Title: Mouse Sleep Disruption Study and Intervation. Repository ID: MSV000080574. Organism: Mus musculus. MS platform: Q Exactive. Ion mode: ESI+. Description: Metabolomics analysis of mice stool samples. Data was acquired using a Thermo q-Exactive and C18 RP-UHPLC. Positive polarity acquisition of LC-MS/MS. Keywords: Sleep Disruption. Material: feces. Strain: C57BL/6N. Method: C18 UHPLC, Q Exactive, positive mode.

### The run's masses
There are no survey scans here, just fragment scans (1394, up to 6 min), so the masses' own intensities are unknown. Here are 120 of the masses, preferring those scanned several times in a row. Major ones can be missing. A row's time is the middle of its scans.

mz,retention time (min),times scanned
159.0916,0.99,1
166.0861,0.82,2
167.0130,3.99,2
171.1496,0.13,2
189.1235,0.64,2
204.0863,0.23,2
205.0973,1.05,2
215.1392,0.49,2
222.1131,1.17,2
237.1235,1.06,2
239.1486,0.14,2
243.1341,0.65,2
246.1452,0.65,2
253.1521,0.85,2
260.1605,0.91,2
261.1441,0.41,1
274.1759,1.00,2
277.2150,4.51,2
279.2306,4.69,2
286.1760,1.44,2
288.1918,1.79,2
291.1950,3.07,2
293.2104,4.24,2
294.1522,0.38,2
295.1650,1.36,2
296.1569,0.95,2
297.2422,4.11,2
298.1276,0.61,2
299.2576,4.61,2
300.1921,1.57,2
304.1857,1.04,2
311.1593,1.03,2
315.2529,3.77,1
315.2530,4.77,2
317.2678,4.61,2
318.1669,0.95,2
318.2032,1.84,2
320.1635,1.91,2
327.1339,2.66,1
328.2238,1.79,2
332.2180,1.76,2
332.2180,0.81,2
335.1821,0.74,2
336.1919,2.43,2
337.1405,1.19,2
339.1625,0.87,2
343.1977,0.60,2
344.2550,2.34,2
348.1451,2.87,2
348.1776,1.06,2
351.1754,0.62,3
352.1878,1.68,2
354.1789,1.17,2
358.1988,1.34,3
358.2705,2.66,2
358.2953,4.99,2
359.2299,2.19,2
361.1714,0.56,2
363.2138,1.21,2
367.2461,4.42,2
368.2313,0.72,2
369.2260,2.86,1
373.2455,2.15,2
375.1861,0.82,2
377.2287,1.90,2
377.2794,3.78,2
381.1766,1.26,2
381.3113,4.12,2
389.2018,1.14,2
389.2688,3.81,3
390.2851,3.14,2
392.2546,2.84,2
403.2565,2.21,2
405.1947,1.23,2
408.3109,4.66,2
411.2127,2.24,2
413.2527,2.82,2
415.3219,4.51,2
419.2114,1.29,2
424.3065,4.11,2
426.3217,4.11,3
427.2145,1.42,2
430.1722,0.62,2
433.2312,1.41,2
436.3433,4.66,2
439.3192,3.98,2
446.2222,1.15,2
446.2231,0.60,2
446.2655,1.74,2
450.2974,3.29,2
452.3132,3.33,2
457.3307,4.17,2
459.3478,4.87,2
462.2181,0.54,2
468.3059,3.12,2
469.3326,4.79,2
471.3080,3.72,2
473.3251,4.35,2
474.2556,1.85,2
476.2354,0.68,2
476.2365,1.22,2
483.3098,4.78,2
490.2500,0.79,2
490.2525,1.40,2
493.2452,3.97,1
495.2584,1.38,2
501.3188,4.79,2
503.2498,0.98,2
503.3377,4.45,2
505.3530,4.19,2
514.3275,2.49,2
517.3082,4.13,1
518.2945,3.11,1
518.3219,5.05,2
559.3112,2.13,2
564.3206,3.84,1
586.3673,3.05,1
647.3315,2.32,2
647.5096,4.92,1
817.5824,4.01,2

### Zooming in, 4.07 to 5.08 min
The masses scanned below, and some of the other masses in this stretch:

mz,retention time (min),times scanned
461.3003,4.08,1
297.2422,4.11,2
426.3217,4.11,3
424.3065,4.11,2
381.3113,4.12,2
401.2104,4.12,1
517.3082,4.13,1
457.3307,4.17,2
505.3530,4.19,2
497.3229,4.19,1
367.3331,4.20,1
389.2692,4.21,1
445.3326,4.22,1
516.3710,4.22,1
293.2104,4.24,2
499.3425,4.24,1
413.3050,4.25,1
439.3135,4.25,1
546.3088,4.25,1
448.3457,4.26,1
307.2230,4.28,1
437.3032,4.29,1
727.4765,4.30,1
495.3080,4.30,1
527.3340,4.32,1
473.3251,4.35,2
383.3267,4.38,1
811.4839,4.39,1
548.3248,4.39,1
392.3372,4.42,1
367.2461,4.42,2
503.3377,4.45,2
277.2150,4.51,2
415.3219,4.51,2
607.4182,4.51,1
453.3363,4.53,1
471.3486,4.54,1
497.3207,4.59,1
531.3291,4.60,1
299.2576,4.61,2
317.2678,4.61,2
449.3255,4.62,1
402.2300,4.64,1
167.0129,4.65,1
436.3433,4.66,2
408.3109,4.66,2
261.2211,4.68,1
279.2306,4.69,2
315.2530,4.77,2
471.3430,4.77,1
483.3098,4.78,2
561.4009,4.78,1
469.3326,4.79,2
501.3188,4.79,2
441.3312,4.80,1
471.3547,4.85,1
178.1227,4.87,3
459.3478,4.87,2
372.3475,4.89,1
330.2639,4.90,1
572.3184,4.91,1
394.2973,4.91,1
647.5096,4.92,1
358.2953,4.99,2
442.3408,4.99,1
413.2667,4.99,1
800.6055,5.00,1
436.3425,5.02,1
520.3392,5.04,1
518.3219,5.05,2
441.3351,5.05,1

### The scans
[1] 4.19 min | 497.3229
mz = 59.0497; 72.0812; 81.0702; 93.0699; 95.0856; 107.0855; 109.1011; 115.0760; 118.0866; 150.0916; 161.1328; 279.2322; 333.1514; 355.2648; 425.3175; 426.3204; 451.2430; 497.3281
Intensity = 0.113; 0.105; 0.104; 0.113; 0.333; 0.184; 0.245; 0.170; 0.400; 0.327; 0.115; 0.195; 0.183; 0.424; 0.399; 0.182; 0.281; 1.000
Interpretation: Fragments with one fitting formula: 161.1328 C12H17+, 150.0916 C9H12NO+, 118.0866 C5H12NO2+, 115.0760 C6H11O2+, 109.1011 C8H13+, 107.0855 C8H11+, 95.0856 C7H11+, 93.0699 C7H9+, 81.0702 C6H9+, 72.0812 C4H10N+, 59.0497 C3H7O+. Formula: undetermined. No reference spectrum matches.

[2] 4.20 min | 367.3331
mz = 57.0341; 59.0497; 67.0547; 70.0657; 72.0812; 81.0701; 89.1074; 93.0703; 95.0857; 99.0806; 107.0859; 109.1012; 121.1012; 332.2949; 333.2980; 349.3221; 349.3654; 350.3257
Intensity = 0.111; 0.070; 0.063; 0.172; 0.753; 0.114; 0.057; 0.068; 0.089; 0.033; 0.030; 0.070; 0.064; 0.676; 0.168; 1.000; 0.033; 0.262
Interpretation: Tentatively the lipid FA 18:2;O amide of putrescine (C22H42N2O2, [M+H]+).
Fragment ions:
  57.0341 C3H5O+
  59.0497 C3H7O+
  67.0547 C5H7+
  70.0657 C4H8N+
  72.0812 C4H10N+
  81.0701 C6H9+
  89.1074 C4H13N2+
  93.0703 C7H9+
  95.0857 C7H11+
  109.1012 C8H13+
  121.1012 C9H13+
  332.2949 C22H38NO+
  349.3221 C22H41N2O+

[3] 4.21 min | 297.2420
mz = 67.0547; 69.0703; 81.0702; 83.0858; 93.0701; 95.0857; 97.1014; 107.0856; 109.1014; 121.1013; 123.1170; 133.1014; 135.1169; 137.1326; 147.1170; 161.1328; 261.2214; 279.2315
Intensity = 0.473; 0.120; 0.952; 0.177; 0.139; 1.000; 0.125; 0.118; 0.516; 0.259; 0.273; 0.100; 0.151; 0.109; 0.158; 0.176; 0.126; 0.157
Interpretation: Tentatively the lipid FA 18:1;O2 (C18H34O4, [M+H-H2O]+).
Fragment ions:
  67.0547 C5H7+
  69.0703 C5H9+
  81.0702 C6H9+
  83.0858 C6H11+
  93.0701 C7H9+
  95.0857 C7H11+
  97.1014 C7H13+
  107.0856 C8H11+
  109.1014 C8H13+
  121.1013 C9H13+
  123.1170 C9H15+
  133.1014 C10H13+
  135.1169 C10H15+
  137.1326 C10H17+
  147.1170 C11H15+
  161.1328 C12H17+
  261.2214 C18H29O+
  279.2315 C18H31O2+

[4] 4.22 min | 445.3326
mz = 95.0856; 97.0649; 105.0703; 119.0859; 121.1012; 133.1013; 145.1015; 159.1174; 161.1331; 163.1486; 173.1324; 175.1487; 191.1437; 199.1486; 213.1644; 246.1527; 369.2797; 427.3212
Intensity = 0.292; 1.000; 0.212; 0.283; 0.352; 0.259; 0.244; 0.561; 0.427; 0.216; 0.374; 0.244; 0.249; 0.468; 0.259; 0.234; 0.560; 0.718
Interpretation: Ion C28H45O4+, likely [M+H]+ of C28H44O4; structure open.
Fragment ions:
  95.0856 C7H11+
  97.0649 C6H9O+
  105.0703 C8H9+
  119.0859 C9H11+
  121.1012 C9H13+
  133.1013 C10H13+
  145.1015 C11H13+
  159.1174 C12H15+
  161.1331 C12H17+
  163.1486 C12H19+
  173.1324 C13H17+
  175.1487 C13H19+
  191.1437 C13H19O+
  199.1486 C15H19+
  213.1644 C16H21+
  369.2797 C25H37O2+
  427.3212 C28H43O3+

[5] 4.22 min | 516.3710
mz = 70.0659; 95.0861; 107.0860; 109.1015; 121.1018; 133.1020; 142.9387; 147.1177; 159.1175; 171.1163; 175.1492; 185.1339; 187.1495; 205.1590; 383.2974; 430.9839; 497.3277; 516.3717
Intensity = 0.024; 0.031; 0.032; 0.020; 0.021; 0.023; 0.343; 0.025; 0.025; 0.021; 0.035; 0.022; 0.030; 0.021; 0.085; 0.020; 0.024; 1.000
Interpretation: Fragments with one fitting formula: 171.1163 C13H15+, 159.1175 C12H15+, 147.1177 C11H15+, 133.1020 C10H13+, 121.1018 C9H13+, 109.1015 C8H13+, 107.0860 C8H11+, 95.0861 C7H11+, 70.0659 C4H8N+. Formula: undetermined. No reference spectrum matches.

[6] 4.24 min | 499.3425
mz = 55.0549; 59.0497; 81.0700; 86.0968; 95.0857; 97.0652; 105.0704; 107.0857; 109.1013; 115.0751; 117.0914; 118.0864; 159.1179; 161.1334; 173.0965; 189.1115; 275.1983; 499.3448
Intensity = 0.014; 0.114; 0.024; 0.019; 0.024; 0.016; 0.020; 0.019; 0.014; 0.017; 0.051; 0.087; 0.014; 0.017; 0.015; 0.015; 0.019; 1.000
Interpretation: Fragments with one fitting formula: 161.1334 C12H17+, 159.1179 C12H15+, 118.0864 C5H12NO2+, 117.0914 C6H13O2+, 109.1013 C8H13+, 107.0857 C8H11+, 105.0704 C8H9+, 97.0652 C6H9O+, 95.0857 C7H11+, 86.0968 C5H12N+, 81.0700 C6H9+, 59.0497 C3H7O+, 55.0549 C4H7+. Formula: undetermined. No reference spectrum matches.

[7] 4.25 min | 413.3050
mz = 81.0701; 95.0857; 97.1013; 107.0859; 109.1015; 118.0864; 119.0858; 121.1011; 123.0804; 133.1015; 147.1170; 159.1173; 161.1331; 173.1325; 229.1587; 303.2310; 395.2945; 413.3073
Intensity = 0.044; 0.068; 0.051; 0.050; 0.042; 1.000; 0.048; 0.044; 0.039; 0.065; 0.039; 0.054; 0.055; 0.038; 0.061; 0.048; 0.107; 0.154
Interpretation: Ion formula C27H41O3+; adduct and structure open. Much of the strong signal is not assigned to this ion.

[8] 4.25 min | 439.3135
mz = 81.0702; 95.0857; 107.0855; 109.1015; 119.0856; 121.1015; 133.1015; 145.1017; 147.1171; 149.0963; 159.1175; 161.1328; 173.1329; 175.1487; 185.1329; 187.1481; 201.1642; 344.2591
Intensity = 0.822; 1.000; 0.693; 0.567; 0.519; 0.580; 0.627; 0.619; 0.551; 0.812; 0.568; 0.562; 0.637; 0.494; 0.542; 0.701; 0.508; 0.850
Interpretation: Fragments with one fitting formula: 173.1329 C13H17+, 161.1328 C12H17+, 159.1175 C12H15+, 149.0963 C10H13O+, 147.1171 C11H15+, 145.1017 C11H13+, 133.1015 C10H13+, 121.1015 C9H13+, 119.0856 C9H11+, 109.1015 C8H13+, 107.0855 C8H11+, 95.0857 C7H11+, 81.0702 C6H9+. Formula: undetermined. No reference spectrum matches.

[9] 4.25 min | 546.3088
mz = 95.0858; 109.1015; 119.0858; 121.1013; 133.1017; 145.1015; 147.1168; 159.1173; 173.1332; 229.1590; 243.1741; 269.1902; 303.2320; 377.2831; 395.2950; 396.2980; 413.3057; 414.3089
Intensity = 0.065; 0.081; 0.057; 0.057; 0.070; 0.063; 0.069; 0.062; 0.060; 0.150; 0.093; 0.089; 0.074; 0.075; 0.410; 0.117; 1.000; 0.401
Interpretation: Tentative composition C27H48NO8S+.

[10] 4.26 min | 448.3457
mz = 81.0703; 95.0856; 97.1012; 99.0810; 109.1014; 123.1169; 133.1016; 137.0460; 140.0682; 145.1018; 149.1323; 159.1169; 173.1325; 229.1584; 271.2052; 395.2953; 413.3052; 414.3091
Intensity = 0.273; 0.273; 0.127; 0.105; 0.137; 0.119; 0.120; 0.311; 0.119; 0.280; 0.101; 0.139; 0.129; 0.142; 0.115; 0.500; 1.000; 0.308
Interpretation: Fragments with one fitting formula: 173.1325 C13H17+, 159.1169 C12H15+, 149.1323 C11H17+, 145.1018 C11H13+, 137.0460 C5H5N4O+, 133.1016 C10H13+, 123.1169 C9H15+, 109.1014 C8H13+, 99.0810 C6H11O+, 97.1012 C7H13+, 95.0856 C7H11+, 81.0703 C6H9+. Formula: undetermined. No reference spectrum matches.

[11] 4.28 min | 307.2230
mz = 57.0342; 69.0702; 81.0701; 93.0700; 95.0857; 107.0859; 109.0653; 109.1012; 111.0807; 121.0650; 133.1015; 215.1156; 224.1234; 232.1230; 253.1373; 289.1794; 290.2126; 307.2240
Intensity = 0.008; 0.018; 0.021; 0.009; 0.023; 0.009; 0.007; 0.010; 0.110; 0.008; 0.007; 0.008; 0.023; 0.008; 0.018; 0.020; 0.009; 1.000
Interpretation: Fragments with one fitting formula: 111.0807 C7H11O+, 109.1012 C8H13+, 107.0859 C8H11+, 95.0857 C7H11+, 93.0700 C7H9+, 81.0701 C6H9+, 69.0702 C5H9+, 57.0342 C3H5O+. Formula: undetermined. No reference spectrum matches.

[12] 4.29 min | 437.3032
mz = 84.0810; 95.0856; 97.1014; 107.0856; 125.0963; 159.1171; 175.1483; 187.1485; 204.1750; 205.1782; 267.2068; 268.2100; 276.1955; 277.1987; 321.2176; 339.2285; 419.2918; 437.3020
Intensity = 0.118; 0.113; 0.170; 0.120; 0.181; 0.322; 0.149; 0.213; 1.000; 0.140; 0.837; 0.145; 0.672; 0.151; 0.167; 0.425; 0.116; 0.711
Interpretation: Tentative composition C24H41N2O5+.
Fragment ions:
  84.0810 C5H10N+
  95.0856 C7H11+
  97.1014 C7H13+
  107.0856 C8H11+
  125.0963 C8H13O+
  159.1171 C12H15+
  175.1483 C13H19+
  187.1485 C14H19+
  204.1750 C14H22N+
  267.2068 C15H27N2O2+
  276.1955 C17H26NO2+
  321.2176 C18H29N2O3+
  339.2285 C18H31N2O4+
  419.2918 C24H39N2O4+
  437.3020 C24H41N2O5+ (precursor)

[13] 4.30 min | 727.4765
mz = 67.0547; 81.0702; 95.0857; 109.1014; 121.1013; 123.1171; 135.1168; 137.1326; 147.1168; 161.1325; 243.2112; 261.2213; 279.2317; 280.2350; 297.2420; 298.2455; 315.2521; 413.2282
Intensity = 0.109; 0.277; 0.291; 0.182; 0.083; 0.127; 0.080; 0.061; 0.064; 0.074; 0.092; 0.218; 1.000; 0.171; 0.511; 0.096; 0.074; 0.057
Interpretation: Fragments with one fitting formula: 161.1325 C12H17+, 147.1168 C11H15+, 137.1326 C10H17+, 135.1168 C10H15+, 123.1171 C9H15+, 121.1013 C9H13+, 109.1014 C8H13+, 95.0857 C7H11+, 81.0702 C6H9+, 67.0547 C5H7+. Formula: undetermined. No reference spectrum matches.

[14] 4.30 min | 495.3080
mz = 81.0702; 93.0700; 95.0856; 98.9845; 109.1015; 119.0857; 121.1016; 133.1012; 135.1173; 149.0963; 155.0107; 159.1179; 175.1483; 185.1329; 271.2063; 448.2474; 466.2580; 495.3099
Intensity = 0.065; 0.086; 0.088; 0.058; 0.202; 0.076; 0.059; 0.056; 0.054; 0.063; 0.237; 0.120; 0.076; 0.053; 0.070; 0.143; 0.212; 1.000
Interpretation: Tentative composition C29H44NaO5+. This scan alone may not settle the call.
Fragment ions:
  81.0702 C6H9+
  93.0700 C7H9+
  95.0856 C7H11+
  109.1015 C8H13+
  119.0857 C9H11+
  121.1016 C9H13+
  133.1012 C10H13+
  135.1173 C10H15+
  149.0963 C10H13O+
  159.1179 C12H15+
  175.1483 C13H19+
  185.1329 C14H17+
  271.2063 C19H27O+
  495.3099 C29H44NaO5+ (precursor)

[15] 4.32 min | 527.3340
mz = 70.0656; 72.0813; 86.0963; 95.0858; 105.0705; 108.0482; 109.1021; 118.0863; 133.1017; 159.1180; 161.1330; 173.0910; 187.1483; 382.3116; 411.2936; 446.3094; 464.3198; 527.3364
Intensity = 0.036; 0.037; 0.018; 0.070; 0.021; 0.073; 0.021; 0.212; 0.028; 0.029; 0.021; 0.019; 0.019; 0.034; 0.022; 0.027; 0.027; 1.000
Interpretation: Fragments with one fitting formula: 161.1330 C12H17+, 133.1017 C10H13+, 118.0863 C5H12NO2+, 109.1021 C8H13+, 105.0705 C8H9+, 95.0858 C7H11+, 86.0963 C5H12N+, 72.0813 C4H10N+, 70.0656 C4H8N+. Formula: undetermined. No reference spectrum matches.

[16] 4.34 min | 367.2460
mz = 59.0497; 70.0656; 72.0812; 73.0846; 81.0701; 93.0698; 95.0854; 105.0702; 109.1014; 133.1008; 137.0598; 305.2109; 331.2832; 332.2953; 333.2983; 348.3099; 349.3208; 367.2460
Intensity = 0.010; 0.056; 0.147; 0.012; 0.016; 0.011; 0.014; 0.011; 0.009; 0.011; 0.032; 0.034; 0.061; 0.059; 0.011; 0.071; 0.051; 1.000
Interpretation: Fragments with one fitting formula: 133.1008 C10H13+, 109.1014 C8H13+, 105.0702 C8H9+, 95.0854 C7H11+, 93.0698 C7H9+, 81.0701 C6H9+, 72.0812 C4H10N+, 70.0656 C4H8N+, 59.0497 C3H7O+. Formula: undetermined. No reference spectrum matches.

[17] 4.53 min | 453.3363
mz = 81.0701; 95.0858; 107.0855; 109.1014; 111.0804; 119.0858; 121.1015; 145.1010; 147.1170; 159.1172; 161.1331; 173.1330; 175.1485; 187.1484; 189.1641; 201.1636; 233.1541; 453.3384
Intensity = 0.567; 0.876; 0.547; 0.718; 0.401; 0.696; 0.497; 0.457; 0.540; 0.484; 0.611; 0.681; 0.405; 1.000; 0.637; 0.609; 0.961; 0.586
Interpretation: Ion formula C30H45O3+; adduct and structure open.
Fragment ions:
  81.0701 C6H9+
  95.0858 C7H11+
  107.0855 C8H11+
  109.1014 C8H13+
  111.0804 C7H11O+
  119.0858 C9H11+
  121.1015 C9H13+
  145.1010 C11H13+
  147.1170 C11H15+
  159.1172 C12H15+
  161.1331 C12H17+
  173.1330 C13H17+
  175.1485 C13H19+
  187.1484 C14H19+
  189.1641 C14H21+
  201.1636 C15H21+
  233.1541 C15H21O2+
  453.3384 C30H45O3+ (precursor)

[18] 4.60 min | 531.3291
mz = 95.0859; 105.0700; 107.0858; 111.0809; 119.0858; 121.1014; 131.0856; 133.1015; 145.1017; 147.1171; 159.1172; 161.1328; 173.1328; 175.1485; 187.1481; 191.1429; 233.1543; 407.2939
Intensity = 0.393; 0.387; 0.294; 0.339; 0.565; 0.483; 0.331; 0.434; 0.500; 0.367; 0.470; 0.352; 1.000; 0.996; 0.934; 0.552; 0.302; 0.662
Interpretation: Ion formula C29H48NaO7+; adduct and structure open. This ion alone may not settle the call.
Fragment ions:
  95.0859 C7H11+
  105.0700 C8H9+
  107.0858 C8H11+
  111.0809 C7H11O+
  119.0858 C9H11+
  121.1014 C9H13+
  131.0856 C10H11+
  133.1015 C10H13+
  145.1017 C11H13+
  147.1171 C11H15+
  159.1172 C12H15+
  161.1328 C12H17+
  173.1328 C13H17+
  175.1485 C13H19+
  187.1481 C14H19+
  191.1429 C13H19O+
  233.1543 C15H21O2+

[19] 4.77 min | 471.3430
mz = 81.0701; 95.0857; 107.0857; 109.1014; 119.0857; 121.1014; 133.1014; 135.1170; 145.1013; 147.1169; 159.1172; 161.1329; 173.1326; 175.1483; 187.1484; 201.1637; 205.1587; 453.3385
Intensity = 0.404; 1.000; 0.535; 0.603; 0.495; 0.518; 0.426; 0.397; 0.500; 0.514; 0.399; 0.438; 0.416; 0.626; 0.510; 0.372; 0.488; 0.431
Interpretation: Fragments with one fitting formula: 173.1326 C13H17+, 161.1329 C12H17+, 159.1172 C12H15+, 147.1169 C11H15+, 145.1013 C11H13+, 135.1170 C10H15+, 133.1014 C10H13+, 121.1014 C9H13+, 119.0857 C9H11+, 109.1014 C8H13+, 107.0857 C8H11+, 95.0857 C7H11+, 81.0701 C6H9+. Tentative formulas, best first: C25H47N2O6+, score 0.43. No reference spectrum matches.

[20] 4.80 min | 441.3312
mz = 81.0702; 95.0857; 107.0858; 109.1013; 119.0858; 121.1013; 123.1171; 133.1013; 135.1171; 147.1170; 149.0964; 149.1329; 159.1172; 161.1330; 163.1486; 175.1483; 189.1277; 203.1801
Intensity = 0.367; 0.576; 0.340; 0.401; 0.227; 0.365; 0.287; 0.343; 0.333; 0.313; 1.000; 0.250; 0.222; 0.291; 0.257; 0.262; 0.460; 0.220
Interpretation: Ion formula C24H45N2O5+; adduct and structure open. This ion alone may not settle the call.
Fragment ions:
  81.0702 C6H9+
  95.0857 C7H11+
  107.0858 C8H11+
  109.1013 C8H13+
  119.0858 C9H11+
  121.1013 C9H13+
  123.1171 C9H15+
  133.1013 C10H13+
  135.1171 C10H15+
  147.1170 C11H15+
  149.0964 C10H13O+
  149.1329 C11H17+
  159.1172 C12H15+
  161.1330 C12H17+
  163.1486 C12H19+
  175.1483 C13H19+
  189.1277 C13H17O+
  203.1801 C15H23+

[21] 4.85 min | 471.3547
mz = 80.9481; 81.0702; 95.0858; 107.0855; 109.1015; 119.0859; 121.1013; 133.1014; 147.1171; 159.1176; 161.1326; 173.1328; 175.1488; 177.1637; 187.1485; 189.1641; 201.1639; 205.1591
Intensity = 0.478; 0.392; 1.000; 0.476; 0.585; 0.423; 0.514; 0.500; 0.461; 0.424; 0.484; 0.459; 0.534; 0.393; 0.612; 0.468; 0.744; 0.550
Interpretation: Fragments with one fitting formula: 173.1328 C13H17+, 161.1326 C12H17+, 159.1176 C12H15+, 147.1171 C11H15+, 133.1014 C10H13+, 121.1013 C9H13+, 119.0859 C9H11+, 109.1015 C8H13+, 107.0855 C8H11+, 95.0858 C7H11+, 81.0702 C6H9+. Tentative formulas, best first: C24H47N4O5+, score 0.22. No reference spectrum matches.

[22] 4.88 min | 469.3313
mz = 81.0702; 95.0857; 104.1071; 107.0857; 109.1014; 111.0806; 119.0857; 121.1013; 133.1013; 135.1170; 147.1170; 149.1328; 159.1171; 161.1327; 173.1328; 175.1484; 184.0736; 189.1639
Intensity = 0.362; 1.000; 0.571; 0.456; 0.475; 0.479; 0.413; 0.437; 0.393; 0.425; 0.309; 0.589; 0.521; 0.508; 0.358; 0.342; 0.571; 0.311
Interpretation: Fragments with one fitting formula: 173.1328 C13H17+, 161.1327 C12H17+, 159.1171 C12H15+, 149.1328 C11H17+, 147.1170 C11H15+, 135.1170 C10H15+, 133.1013 C10H13+, 121.1013 C9H13+, 119.0857 C9H11+, 111.0806 C7H11O+, 109.1014 C8H13+, 107.0857 C8H11+, 104.1071 C5H14NO+, 95.0857 C7H11+, 81.0702 C6H9+. Formula: undetermined. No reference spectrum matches.

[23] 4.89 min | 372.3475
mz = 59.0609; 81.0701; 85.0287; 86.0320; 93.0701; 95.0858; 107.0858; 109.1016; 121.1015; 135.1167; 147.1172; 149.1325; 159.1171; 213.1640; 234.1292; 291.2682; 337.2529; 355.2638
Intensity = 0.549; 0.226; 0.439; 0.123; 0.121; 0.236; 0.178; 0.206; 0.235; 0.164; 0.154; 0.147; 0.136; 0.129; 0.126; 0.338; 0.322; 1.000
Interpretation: Fragments with one fitting formula: 159.1171 C12H15+, 149.1325 C11H17+, 147.1172 C11H15+, 135.1167 C10H15+, 121.1015 C9H13+, 109.1016 C8H13+, 107.0858 C8H11+, 95.0858 C7H11+, 93.0701 C7H9+, 85.0287 C4H5O2+, 81.0701 C6H9+, 59.0609 C2H7N2+. Formula: undetermined. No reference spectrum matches.

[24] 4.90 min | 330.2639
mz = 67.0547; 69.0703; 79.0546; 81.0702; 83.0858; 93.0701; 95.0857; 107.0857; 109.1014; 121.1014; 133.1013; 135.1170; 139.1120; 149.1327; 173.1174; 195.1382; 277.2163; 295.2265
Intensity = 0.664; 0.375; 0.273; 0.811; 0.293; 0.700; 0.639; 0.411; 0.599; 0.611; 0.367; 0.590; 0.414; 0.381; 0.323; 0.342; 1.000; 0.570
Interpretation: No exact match. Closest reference: Protolichesterinic acid, C=C1C(=O)OC(CCCCCCCCCCCCC)C1C(=O)O ([M+NH4]+ 342.2639), shifted by -12.0000 (-C). Likely C18H32O4, observed as [M+NH4]+. The formula is firmer than the structure.
Fragment ions:
  67.0547 C5H7+
  69.0703 C5H9+
  79.0546 C6H7+
  81.0702 C6H9+
  83.0858 C6H11+
  93.0701 C7H9+
  95.0857 C7H11+
  107.0857 C8H11+
  109.1014 C8H13+
  121.1014 C9H13+
  133.1013 C10H13+
  135.1170 C10H15+
  149.1327 C11H17+
  277.2163 C18H29O2+
  295.2265 C18H31O3+

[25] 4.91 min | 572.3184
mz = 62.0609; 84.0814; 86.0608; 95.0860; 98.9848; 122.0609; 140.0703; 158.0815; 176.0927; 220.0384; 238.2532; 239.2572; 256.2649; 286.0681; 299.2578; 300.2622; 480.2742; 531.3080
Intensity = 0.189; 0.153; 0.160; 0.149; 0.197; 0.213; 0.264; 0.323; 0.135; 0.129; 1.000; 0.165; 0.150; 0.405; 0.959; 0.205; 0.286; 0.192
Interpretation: Fragments with one fitting formula: 158.0815 C7H12NO3+, 122.0609 C7H8NO+, 95.0860 C7H11+, 86.0608 C4H8NO+, 84.0814 C5H10N+, 62.0609 C2H8NO+. Formula: undetermined. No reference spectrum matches.

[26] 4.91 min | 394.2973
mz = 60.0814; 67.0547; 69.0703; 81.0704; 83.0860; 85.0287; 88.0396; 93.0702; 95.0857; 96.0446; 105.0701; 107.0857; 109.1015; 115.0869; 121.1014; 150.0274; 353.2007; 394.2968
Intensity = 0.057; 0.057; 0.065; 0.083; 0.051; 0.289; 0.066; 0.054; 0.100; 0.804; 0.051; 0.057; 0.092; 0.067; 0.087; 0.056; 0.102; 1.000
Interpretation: Tentative composition C23H40NO4+.
Fragment ions:
  60.0814 C3H10N+
  67.0547 C5H7+
  69.0703 C5H9+
  81.0704 C6H9+
  83.0860 C6H11+
  85.0287 C4H5O2+
  88.0396 C3H6NO2+
  93.0702 C7H9+
  95.0857 C7H11+
  96.0446 C5H6NO+
  105.0701 C8H9+
  107.0857 C8H11+
  109.1015 C8H13+
  121.1014 C9H13+
  394.2968 C23H40NO4+ (precursor)

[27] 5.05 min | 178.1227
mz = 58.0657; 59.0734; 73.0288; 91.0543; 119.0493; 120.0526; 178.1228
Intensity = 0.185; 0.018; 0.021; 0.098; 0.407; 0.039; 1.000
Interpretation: Ion formula C11H16NO+; adduct and structure open.
Fragment ions:
  58.0657 C3H8N+
  91.0543 C7H7+
  119.0493 C8H7O+
  178.1228 C11H16NO+ (precursor)
Chance of each structure for C11H16NO [M]+:
  (3-formylphenyl)methyl-trimethylazanium, C[N+](C)(C)Cc1cccc(C=O)c1 34%
  (2-formylphenyl)methyl-trimethylazanium, C[N+](C)(C)Cc1ccccc1C=O 27%
  trimethyl(phenacyl)azanium, C[N+](C)(C)CC(=O)c1ccccc1 16%
  (4-formylphenyl)methyl-trimethylazanium, C[N+](C)(C)Cc1ccc(C=O)cc1 4%
  none of these 19%

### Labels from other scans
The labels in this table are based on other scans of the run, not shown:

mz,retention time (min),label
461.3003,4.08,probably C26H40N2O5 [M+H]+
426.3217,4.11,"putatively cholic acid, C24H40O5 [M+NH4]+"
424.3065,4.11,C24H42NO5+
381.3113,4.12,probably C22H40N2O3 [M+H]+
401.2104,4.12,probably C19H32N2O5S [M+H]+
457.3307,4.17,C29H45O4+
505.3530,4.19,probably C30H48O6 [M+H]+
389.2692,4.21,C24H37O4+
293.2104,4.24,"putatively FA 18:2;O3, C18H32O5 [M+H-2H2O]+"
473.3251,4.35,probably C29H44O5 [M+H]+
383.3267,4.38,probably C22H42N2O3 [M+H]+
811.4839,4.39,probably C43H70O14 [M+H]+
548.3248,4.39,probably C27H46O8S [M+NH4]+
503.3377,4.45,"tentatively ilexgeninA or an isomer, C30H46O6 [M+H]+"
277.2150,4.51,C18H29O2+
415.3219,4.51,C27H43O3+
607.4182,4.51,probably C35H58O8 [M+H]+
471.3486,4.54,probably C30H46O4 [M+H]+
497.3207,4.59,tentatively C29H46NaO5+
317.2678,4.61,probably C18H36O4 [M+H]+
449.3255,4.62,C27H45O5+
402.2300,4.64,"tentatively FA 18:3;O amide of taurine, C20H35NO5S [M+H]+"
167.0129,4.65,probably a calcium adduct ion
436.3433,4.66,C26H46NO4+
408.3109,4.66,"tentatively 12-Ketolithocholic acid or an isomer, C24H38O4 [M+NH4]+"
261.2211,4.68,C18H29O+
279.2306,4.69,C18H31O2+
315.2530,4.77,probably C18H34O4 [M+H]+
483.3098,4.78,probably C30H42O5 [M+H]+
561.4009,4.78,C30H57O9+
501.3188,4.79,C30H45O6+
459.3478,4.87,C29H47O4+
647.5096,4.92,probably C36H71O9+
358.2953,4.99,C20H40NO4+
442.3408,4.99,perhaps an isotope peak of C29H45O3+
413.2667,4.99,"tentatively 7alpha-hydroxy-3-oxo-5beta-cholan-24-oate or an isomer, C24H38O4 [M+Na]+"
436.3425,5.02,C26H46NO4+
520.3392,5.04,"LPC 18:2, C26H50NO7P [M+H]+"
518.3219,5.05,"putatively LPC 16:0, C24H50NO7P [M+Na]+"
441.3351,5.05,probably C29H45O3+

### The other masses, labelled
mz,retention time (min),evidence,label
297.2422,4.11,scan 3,"tentatively FA 18:1;O2, C18H34O4 [M+H-H2O]+"
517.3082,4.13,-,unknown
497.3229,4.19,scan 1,unknown
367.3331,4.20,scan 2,"tentatively FA 18:2;O amide of putrescine, C22H42N2O2 [M+H]+"
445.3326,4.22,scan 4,probably C28H44O4 [M+H]+
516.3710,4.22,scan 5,unknown
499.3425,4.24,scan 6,unknown
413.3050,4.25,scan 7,probably C27H41O3+ (the spectrum may be mixed)
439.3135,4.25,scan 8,unknown
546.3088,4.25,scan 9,tentatively C27H48NO8S+
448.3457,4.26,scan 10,unknown
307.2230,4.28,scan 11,unknown
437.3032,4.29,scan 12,tentatively C24H41N2O5+
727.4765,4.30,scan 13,unknown
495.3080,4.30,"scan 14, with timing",probably [M+Na]+ of the molecule that gives 473.3251 (C29H44O5)
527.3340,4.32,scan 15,unknown
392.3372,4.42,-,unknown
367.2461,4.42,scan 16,unknown
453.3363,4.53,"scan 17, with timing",probably [M+H-H2O]+ of the molecule that gives 471.3486 (C30H46O4)
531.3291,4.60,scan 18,probably C29H48NaO7+
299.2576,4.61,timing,probably [M+H-H2O]+ of the molecule that gives 317.2678 (C18H36O4)
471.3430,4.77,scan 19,unknown
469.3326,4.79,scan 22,unknown
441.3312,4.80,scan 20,probably C24H45N2O5+
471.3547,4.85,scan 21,unknown
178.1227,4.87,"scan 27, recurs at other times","C11H16NO+ (perhaps background, or a peak's tail)"
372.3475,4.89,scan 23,unknown
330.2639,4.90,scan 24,probably C18H32O4 [M+NH4]+
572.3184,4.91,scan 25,unknown
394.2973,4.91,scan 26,tentatively C23H40NO4+
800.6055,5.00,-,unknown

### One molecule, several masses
- At 4.35 min, 2 masses probably come from one molecule, C29H44O5: 473.3251 [M+H]+ and 495.3080 [M+Na]+.
- At 4.54 min, 2 masses probably come from one molecule, C30H46O4: 471.3486 [M+H]+ and 453.3363 [M+H-H2O]+.
- At 4.61 min, 2 masses probably come from one molecule, C18H36O4: 317.2678 [M+H]+ and 299.2576 [M+H-H2O]+.